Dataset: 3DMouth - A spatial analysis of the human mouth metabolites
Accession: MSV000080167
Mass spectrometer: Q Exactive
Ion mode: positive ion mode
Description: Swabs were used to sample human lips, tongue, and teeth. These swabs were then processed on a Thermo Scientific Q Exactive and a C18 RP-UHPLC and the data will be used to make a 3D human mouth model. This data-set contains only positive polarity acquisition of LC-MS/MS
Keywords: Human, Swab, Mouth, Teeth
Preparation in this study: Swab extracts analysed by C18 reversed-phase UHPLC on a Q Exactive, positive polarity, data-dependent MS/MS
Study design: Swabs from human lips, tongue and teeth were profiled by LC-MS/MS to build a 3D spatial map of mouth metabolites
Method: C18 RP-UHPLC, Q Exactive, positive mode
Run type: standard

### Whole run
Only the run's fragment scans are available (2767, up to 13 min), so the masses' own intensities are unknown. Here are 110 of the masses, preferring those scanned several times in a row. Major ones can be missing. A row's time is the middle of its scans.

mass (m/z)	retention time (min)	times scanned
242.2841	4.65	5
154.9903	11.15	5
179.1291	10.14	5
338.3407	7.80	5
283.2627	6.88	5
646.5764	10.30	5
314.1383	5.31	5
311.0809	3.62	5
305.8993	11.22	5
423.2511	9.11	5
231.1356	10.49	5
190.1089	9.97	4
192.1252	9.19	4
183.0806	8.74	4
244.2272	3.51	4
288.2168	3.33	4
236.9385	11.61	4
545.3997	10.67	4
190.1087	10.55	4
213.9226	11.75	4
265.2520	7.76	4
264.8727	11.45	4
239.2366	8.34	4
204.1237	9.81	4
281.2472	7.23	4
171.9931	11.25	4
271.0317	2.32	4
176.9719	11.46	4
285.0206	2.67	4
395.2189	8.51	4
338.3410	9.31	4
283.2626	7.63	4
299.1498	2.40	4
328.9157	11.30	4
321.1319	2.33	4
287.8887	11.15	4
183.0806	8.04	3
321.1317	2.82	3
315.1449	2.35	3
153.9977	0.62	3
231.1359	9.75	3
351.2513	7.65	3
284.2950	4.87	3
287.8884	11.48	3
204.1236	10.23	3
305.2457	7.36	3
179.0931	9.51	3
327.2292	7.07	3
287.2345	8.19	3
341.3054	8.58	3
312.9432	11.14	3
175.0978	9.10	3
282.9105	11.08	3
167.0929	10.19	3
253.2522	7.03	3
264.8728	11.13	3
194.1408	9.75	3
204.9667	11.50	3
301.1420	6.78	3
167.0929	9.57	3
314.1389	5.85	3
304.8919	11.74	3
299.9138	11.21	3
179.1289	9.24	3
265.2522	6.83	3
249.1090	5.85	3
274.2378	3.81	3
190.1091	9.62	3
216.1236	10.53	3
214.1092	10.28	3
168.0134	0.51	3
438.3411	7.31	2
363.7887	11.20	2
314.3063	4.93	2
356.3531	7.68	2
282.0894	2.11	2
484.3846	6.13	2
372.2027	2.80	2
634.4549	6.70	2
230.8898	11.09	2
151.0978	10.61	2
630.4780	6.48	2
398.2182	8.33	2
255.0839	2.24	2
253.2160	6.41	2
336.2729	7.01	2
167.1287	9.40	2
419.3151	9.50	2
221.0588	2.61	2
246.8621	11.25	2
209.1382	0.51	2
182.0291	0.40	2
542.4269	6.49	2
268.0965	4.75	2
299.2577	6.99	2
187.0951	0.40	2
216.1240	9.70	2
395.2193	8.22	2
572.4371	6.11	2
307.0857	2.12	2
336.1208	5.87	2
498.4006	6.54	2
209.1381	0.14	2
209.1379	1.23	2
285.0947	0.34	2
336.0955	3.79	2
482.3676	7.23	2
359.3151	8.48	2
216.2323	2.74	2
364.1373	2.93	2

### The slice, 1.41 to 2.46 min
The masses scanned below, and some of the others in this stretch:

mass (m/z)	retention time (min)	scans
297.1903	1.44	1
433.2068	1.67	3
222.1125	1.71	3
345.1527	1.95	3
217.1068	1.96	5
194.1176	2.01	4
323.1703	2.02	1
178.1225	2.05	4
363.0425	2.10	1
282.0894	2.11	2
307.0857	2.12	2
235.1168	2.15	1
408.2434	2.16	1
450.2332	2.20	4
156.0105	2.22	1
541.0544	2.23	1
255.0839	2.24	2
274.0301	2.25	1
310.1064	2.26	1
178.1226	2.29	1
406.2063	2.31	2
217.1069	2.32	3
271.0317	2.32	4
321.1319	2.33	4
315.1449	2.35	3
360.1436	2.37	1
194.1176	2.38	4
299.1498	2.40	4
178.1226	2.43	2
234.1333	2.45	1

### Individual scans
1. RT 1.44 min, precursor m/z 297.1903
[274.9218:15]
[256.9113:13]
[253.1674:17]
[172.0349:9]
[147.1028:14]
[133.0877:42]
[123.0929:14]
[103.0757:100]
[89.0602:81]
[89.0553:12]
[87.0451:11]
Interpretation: Tentatively hexaethylene glycol monomethyl ether, COCCOCCOCCOCCOCCOCCO or a related isomer (C13H28O7, [M+H]+). Estimated probability 0.52.
Peaks:
- m/z 87.0451 C4H7O2+
- m/z 89.0602 C4H9O2+
- m/z 103.0757 C5H11O2+
- m/z 133.0877 C6H13O3+
- m/z 147.1028 C7H15O3+
- m/z 253.1674 C11H25O6+ (loss of C2H4O)
Structure candidates for C13H28O7 [M+H]+, most likely first:
- hexaethylene glycol monomethyl ether, COCCOCCOCCOCCOCCOCCO 0.47
- other 0.53

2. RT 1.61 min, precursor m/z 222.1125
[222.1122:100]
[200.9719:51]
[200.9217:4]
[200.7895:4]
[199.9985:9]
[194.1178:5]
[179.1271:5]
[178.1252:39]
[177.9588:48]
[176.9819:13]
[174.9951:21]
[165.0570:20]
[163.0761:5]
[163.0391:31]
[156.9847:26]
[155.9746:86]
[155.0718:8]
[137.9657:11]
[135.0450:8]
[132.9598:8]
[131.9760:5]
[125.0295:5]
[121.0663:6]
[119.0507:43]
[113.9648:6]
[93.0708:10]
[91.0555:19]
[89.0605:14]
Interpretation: Ion formula C12H16NO3+; adduct and structure open.

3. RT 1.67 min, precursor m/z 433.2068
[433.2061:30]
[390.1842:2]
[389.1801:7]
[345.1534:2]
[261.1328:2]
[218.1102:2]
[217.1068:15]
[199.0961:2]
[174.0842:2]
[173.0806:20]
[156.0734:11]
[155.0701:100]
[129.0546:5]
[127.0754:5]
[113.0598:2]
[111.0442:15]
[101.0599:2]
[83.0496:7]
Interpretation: Tentatively 1,4,7,14,17,20-hexaoxacyclohexacosane-8,13,21,26-tetrone, O=C1CCCCC(=O)OCCOCCOC(=O)CCCCC(=O)OCCOCCO1 (C20H32O10, [M+H]+). Estimated probability 0.67. Likely class: Carboxylic acids and derivatives.
Peaks:
- m/z 83.0496 C5H7O+
- m/z 111.0442 C6H7O2+
- m/z 127.0754 C7H11O2+
- m/z 129.0546 C6H9O3+
- m/z 155.0701 C8H11O3+
- m/z 173.0806 C8H13O4+
- m/z 217.1068 C10H17O5+
- m/z 389.1801 C18H29O9+ (loss of C2H4O)
- m/z 433.2061 precursor
Structure candidates for C20H32O10 [M+H]+, most likely first:
- 1,4,7,14,17,20-hexaoxacyclohexacosane-8,13,21,26-tetrone, O=C1CCCCC(=O)OCCOCCOC(=O)CCCCC(=O)OCCOCCO1 0.67
- other 0.33

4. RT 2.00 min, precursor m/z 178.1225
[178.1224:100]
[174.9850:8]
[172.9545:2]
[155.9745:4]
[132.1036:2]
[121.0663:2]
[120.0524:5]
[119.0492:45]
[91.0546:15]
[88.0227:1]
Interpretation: Ion formula C11H16NO+; adduct and structure open. Estimated probability 1.00.
Peaks:
- m/z 91.0546 C7H7+ (loss of C4H9NO)
- m/z 119.0492 C8H7O+ (loss of C3H9N)
- m/z 121.0663 C8H9O+ (loss of C3H7N)
- m/z 178.1224 precursor

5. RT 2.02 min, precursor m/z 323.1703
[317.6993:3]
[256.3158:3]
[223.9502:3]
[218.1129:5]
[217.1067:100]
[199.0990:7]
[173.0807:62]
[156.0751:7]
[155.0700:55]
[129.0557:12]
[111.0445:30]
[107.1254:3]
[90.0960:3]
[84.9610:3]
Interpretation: Ion formula C14H27O8+; adduct and structure open. Estimated probability 0.98. Likely class: Fatty Acyls.
Peaks:
- m/z 111.0445 C6H7O2+
- m/z 129.0557 C6H9O3+
- m/z 155.0700 C8H11O3+
- m/z 173.0807 C8H13O4+
- m/z 217.1067 C10H17O5+

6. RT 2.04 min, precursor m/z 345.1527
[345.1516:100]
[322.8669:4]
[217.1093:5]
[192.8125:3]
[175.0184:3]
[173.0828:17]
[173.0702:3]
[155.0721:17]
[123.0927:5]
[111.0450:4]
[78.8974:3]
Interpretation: Ion formula C14H26NaO8+; adduct and structure open. This ion alone may not settle the call. Estimated probability 0.96.
Peaks:
- m/z 111.0450 C6H7O2+
- m/z 155.0721 C8H11O3+
- m/z 173.0828 C8H13O4+
- m/z 217.1093 C10H17O5+
- m/z 345.1516 precursor

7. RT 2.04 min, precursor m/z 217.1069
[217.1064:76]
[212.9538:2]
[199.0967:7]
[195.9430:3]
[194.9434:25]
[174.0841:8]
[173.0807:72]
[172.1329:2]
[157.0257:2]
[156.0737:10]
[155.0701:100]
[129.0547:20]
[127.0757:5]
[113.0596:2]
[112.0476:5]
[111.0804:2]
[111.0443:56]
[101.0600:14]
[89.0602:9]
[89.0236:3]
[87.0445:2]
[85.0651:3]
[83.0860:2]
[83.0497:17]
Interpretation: Ion formula C10H17O5+; adduct and structure open. Estimated probability 0.99.
Peaks:
- m/z 83.0497 C5H7O+
- m/z 89.0602 C4H9O2+
- m/z 101.0600 C5H9O2+
- m/z 111.0443 C6H7O2+
- m/z 127.0757 C7H11O2+ (loss of C3H6O3)
- m/z 129.0547 C6H9O3+ (loss of C4H8O2)
- m/z 155.0701 C8H11O3+ (loss of C2H6O2)
- m/z 173.0807 C8H13O4+ (loss of C2H4O)
- m/z 199.0967 C10H15O4+ (loss of H2O)
- m/z 217.1064 precursor

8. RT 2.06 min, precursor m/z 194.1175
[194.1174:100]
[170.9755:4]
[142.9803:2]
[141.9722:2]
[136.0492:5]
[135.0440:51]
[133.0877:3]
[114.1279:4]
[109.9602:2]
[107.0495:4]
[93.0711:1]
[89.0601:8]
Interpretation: Ion formula C11H16NO2+; adduct and structure open. Estimated probability 0.99.
Peaks:
- m/z 107.0495 C7H7O+ (loss of C4H9NO)
- m/z 135.0440 C8H7O2+ (loss of C3H9N)
- m/z 194.1174 precursor

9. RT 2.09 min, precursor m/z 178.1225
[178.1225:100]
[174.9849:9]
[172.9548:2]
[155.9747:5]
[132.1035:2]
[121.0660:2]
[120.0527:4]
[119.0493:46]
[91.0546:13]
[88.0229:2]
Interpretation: Ion formula C11H16NO+; adduct and structure open. Estimated probability 1.00.
Peaks:
- m/z 91.0546 C7H7+ (loss of C4H9NO)
- m/z 119.0493 C8H7O+ (loss of C3H9N)
- m/z 178.1225 precursor

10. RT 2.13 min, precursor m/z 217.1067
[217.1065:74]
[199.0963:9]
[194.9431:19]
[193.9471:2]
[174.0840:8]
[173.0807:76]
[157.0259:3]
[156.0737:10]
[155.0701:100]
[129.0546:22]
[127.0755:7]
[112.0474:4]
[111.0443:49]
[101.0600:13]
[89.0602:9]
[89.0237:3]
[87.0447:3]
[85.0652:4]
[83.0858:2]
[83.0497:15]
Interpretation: Ion formula C10H17O5+; adduct and structure open. Estimated probability 0.99.
Peaks:
- m/z 83.0497 C5H7O+
- m/z 89.0602 C4H9O2+
- m/z 101.0600 C5H9O2+
- m/z 111.0443 C6H7O2+
- m/z 127.0755 C7H11O2+ (loss of C3H6O3)
- m/z 129.0546 C6H9O3+ (loss of C4H8O2)
- m/z 155.0701 C8H11O3+ (loss of C2H6O2)
- m/z 173.0807 C8H13O4+ (loss of C2H4O)
- m/z 199.0963 C10H15O4+ (loss of H2O)
- m/z 217.1065 precursor

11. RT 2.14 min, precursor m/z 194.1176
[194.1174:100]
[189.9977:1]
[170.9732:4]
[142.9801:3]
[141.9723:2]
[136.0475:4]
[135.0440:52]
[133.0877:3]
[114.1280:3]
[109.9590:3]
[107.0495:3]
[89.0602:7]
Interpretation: Ion formula C11H16NO2+; adduct and structure open. Estimated probability 0.99.
Peaks:
- m/z 107.0495 C7H7O+ (loss of C4H9NO)
- m/z 135.0440 C8H7O2+ (loss of C3H9N)
- m/z 194.1174 precursor

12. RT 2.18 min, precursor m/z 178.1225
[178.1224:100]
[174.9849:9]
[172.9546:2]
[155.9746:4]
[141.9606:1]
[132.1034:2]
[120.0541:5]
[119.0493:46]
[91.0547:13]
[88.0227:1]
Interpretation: Ion formula C11H16NO+; adduct and structure open. Estimated probability 1.00.
Peaks:
- m/z 91.0547 C7H7+ (loss of C4H9NO)
- m/z 119.0493 C8H7O+ (loss of C3H9N)
- m/z 178.1224 precursor

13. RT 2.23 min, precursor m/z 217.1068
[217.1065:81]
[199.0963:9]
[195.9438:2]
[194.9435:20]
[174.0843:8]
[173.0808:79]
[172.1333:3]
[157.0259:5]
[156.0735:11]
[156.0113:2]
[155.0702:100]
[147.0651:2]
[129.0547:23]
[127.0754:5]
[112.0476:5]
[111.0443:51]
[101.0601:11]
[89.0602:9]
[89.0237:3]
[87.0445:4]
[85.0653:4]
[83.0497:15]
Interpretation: Ion formula C10H17O5+; adduct and structure open. Estimated probability 0.99.
Peaks:
- m/z 83.0497 C5H7O+
- m/z 85.0653 C5H9O+
- m/z 89.0602 C4H9O2+
- m/z 101.0601 C5H9O2+
- m/z 111.0443 C6H7O2+
- m/z 127.0754 C7H11O2+ (loss of C3H6O3)
- m/z 129.0547 C6H9O3+ (loss of C4H8O2)
- m/z 155.0702 C8H11O3+ (loss of C2H6O2)
- m/z 173.0808 C8H13O4+ (loss of C2H4O)
- m/z 199.0963 C10H15O4+ (loss of H2O)
- m/z 217.1065 precursor

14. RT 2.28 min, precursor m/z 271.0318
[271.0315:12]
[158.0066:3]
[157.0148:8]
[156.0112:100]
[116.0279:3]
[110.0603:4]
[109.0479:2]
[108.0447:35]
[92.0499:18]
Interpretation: Putatively sulfamethizole (C9H10N4O2S2, [M+H]+): Cc1nnc(NS(=O)(=O)c2ccc(N)cc2)s1. Class: Benzene and substituted derivatives.
Peaks:
- m/z 92.0499 C6H6N+ (*c1ccc(N)cc1)
- m/z 108.0447 C6H6NO+
- m/z 116.0279 C3H6N3S+
- m/z 156.0112 C6H6NO2S+ (*S(=O)(=O)c1ccc(N)cc1)
- m/z 271.0315 precursor

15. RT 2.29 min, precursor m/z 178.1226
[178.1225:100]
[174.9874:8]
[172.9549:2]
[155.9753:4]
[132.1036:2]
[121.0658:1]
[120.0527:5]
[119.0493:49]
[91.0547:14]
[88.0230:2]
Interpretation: Ion formula C11H16NO+; adduct and structure open. Estimated probability 1.00.
Peaks:
- m/z 91.0547 C7H7+ (loss of C4H9NO)
- m/z 119.0493 C8H7O+ (loss of C3H9N)
- m/z 178.1225 precursor

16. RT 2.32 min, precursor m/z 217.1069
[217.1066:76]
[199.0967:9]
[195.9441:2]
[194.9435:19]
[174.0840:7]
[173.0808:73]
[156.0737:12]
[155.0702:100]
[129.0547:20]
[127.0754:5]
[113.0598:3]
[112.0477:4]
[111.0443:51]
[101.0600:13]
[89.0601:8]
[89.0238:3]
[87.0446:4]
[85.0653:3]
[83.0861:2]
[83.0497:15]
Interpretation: Ion formula C10H17O5+; adduct and structure open. Estimated probability 0.99.
Peaks:
- m/z 83.0497 C5H7O+
- m/z 89.0601 C4H9O2+
- m/z 101.0600 C5H9O2+
- m/z 111.0443 C6H7O2+
- m/z 127.0754 C7H11O2+ (loss of C3H6O3)
- m/z 129.0547 C6H9O3+ (loss of C4H8O2)
- m/z 155.0702 C8H11O3+ (loss of C2H6O2)
- m/z 173.0808 C8H13O4+ (loss of C2H4O)
- m/z 199.0967 C10H15O4+ (loss of H2O)
- m/z 217.1066 precursor

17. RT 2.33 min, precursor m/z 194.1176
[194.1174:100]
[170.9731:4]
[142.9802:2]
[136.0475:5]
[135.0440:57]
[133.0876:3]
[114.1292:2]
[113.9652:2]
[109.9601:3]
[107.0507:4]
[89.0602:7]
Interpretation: Ion formula C11H16NO2+; adduct and structure open. Estimated probability 0.99.
Peaks:
- m/z 107.0507 C7H7O+ (loss of C4H9NO)
- m/z 135.0440 C8H7O2+ (loss of C3H9N)
- m/z 194.1174 precursor

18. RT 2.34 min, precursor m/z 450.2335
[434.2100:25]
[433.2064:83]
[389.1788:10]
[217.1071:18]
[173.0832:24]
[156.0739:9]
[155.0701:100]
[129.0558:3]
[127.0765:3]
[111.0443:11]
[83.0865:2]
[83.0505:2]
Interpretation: Ion formula C20H36NO10+; adduct and structure open. Estimated probability 0.99. Likely class: Carboxylic acids and derivatives.
Peaks:
- m/z 111.0443 C6H7O2+
- m/z 155.0701 C8H11O3+
- m/z 217.1071 C10H17O5+
- m/z 389.1788 C18H29O9+ (loss of C2H7NO)
- m/z 433.2064 C20H33O10+ (loss of NH3)

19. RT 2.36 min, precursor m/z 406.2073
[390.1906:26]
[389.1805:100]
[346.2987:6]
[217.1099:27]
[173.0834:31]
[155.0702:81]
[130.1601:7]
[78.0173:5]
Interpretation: Ion formula C18H32NO9+; adduct and structure open. Estimated probability 0.99.
Peaks:
- m/z 155.0702 C8H11O3+
- m/z 389.1805 C18H29O9+ (loss of NH3)

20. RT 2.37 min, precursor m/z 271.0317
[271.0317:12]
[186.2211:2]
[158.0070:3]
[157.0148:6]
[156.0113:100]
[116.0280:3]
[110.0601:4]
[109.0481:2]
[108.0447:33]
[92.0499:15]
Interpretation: Neutral formula C9H10N4O2S2 ([M+H]+); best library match sulfamethizole, SMILES Cc1nnc(NS(=O)(=O)c2ccc(N)cc2)s1. (Benzenoids > Benzene and substituted derivatives).
Peaks:
- m/z 92.0499 C6H6N+ (*c1ccc(N)cc1)
- m/z 108.0447 C6H6NO+
- m/z 116.0280 C3H6N3S+
- m/z 156.0113 C6H6NO2S+ (*S(=O)(=O)c1ccc(N)cc1)
- m/z 271.0317 precursor

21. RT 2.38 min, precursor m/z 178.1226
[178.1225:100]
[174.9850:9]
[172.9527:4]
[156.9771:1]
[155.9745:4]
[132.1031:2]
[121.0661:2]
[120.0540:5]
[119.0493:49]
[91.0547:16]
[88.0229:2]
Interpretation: Ion formula C11H16NO+; adduct and structure open. Estimated probability 1.00.
Peaks:
- m/z 91.0547 C7H7+ (loss of C4H9NO)
- m/z 119.0493 C8H7O+ (loss of C3H9N)
- m/z 178.1225 precursor

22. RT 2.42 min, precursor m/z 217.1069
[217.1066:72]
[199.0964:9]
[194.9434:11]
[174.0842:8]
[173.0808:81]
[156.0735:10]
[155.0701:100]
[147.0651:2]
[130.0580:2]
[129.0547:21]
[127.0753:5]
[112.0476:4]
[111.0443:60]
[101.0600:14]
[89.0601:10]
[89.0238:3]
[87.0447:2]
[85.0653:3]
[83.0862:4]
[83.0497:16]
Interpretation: Ion formula C10H17O5+; adduct and structure open. Estimated probability 0.99.
Peaks:
- m/z 83.0497 C5H7O+
- m/z 89.0601 C4H9O2+
- m/z 101.0600 C5H9O2+
- m/z 111.0443 C6H7O2+
- m/z 127.0753 C7H11O2+ (loss of C3H6O3)
- m/z 129.0547 C6H9O3+ (loss of C4H8O2)
- m/z 155.0701 C8H11O3+ (loss of C2H6O2)
- m/z 173.0808 C8H13O4+ (loss of C2H4O)
- m/z 199.0964 C10H15O4+ (loss of H2O)
- m/z 217.1066 precursor

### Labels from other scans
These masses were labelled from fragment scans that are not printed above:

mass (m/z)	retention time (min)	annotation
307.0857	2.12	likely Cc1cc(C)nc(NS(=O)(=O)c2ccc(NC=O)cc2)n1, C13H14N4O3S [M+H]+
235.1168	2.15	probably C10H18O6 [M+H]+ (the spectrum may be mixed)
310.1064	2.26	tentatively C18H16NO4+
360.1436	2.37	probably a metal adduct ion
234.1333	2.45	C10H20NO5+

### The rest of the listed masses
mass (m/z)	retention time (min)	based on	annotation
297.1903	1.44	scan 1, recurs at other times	tentatively hexaethylene glycol monomethyl ether or an isomer, C13H28O7 [M+H]+, usually a lab contaminant (perhaps background, or a peak's tail)
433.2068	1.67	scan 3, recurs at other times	tentatively 1,4,7,14,17,20-hexaoxacyclohexacosane-8,13,21,26-tetrone, C20H32O10 [M+H]+, usually a lab contaminant (perhaps background, or a peak's tail)
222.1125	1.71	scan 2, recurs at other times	probably C12H16NO3+ (perhaps background, or a peak's tail)
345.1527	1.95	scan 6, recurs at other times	probably C14H26NaO8+ (perhaps background, or a peak's tail)
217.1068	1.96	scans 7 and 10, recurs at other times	C10H17O5+ (perhaps background, or a peak's tail)
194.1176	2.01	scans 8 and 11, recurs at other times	C11H16NO2+ (perhaps background, or a peak's tail)
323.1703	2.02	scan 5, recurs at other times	C14H27O8+ (perhaps background, or a peak's tail)
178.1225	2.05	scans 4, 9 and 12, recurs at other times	C11H16NO+ (perhaps background, or a peak's tail)
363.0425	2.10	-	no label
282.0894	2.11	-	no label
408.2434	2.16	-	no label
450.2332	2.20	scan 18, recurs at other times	C20H36NO10+ (perhaps background, or a peak's tail)
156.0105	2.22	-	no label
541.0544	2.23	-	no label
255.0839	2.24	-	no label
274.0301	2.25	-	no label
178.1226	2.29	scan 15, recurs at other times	C11H16NO+ (perhaps background, or a peak's tail)
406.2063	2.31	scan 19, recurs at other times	C18H32NO9+ (perhaps background, or a peak's tail)
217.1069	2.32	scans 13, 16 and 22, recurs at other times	C10H17O5+ (perhaps background, or a peak's tail)
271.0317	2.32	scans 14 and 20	putatively sulfamethizole, C9H10N4O2S2 [M+H]+, often an added standard
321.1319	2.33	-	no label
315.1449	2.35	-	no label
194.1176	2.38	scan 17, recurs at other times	C11H16NO2+ (perhaps background, or a peak's tail)
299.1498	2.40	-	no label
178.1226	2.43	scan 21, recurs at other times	C11H16NO+ (perhaps background, or a peak's tail)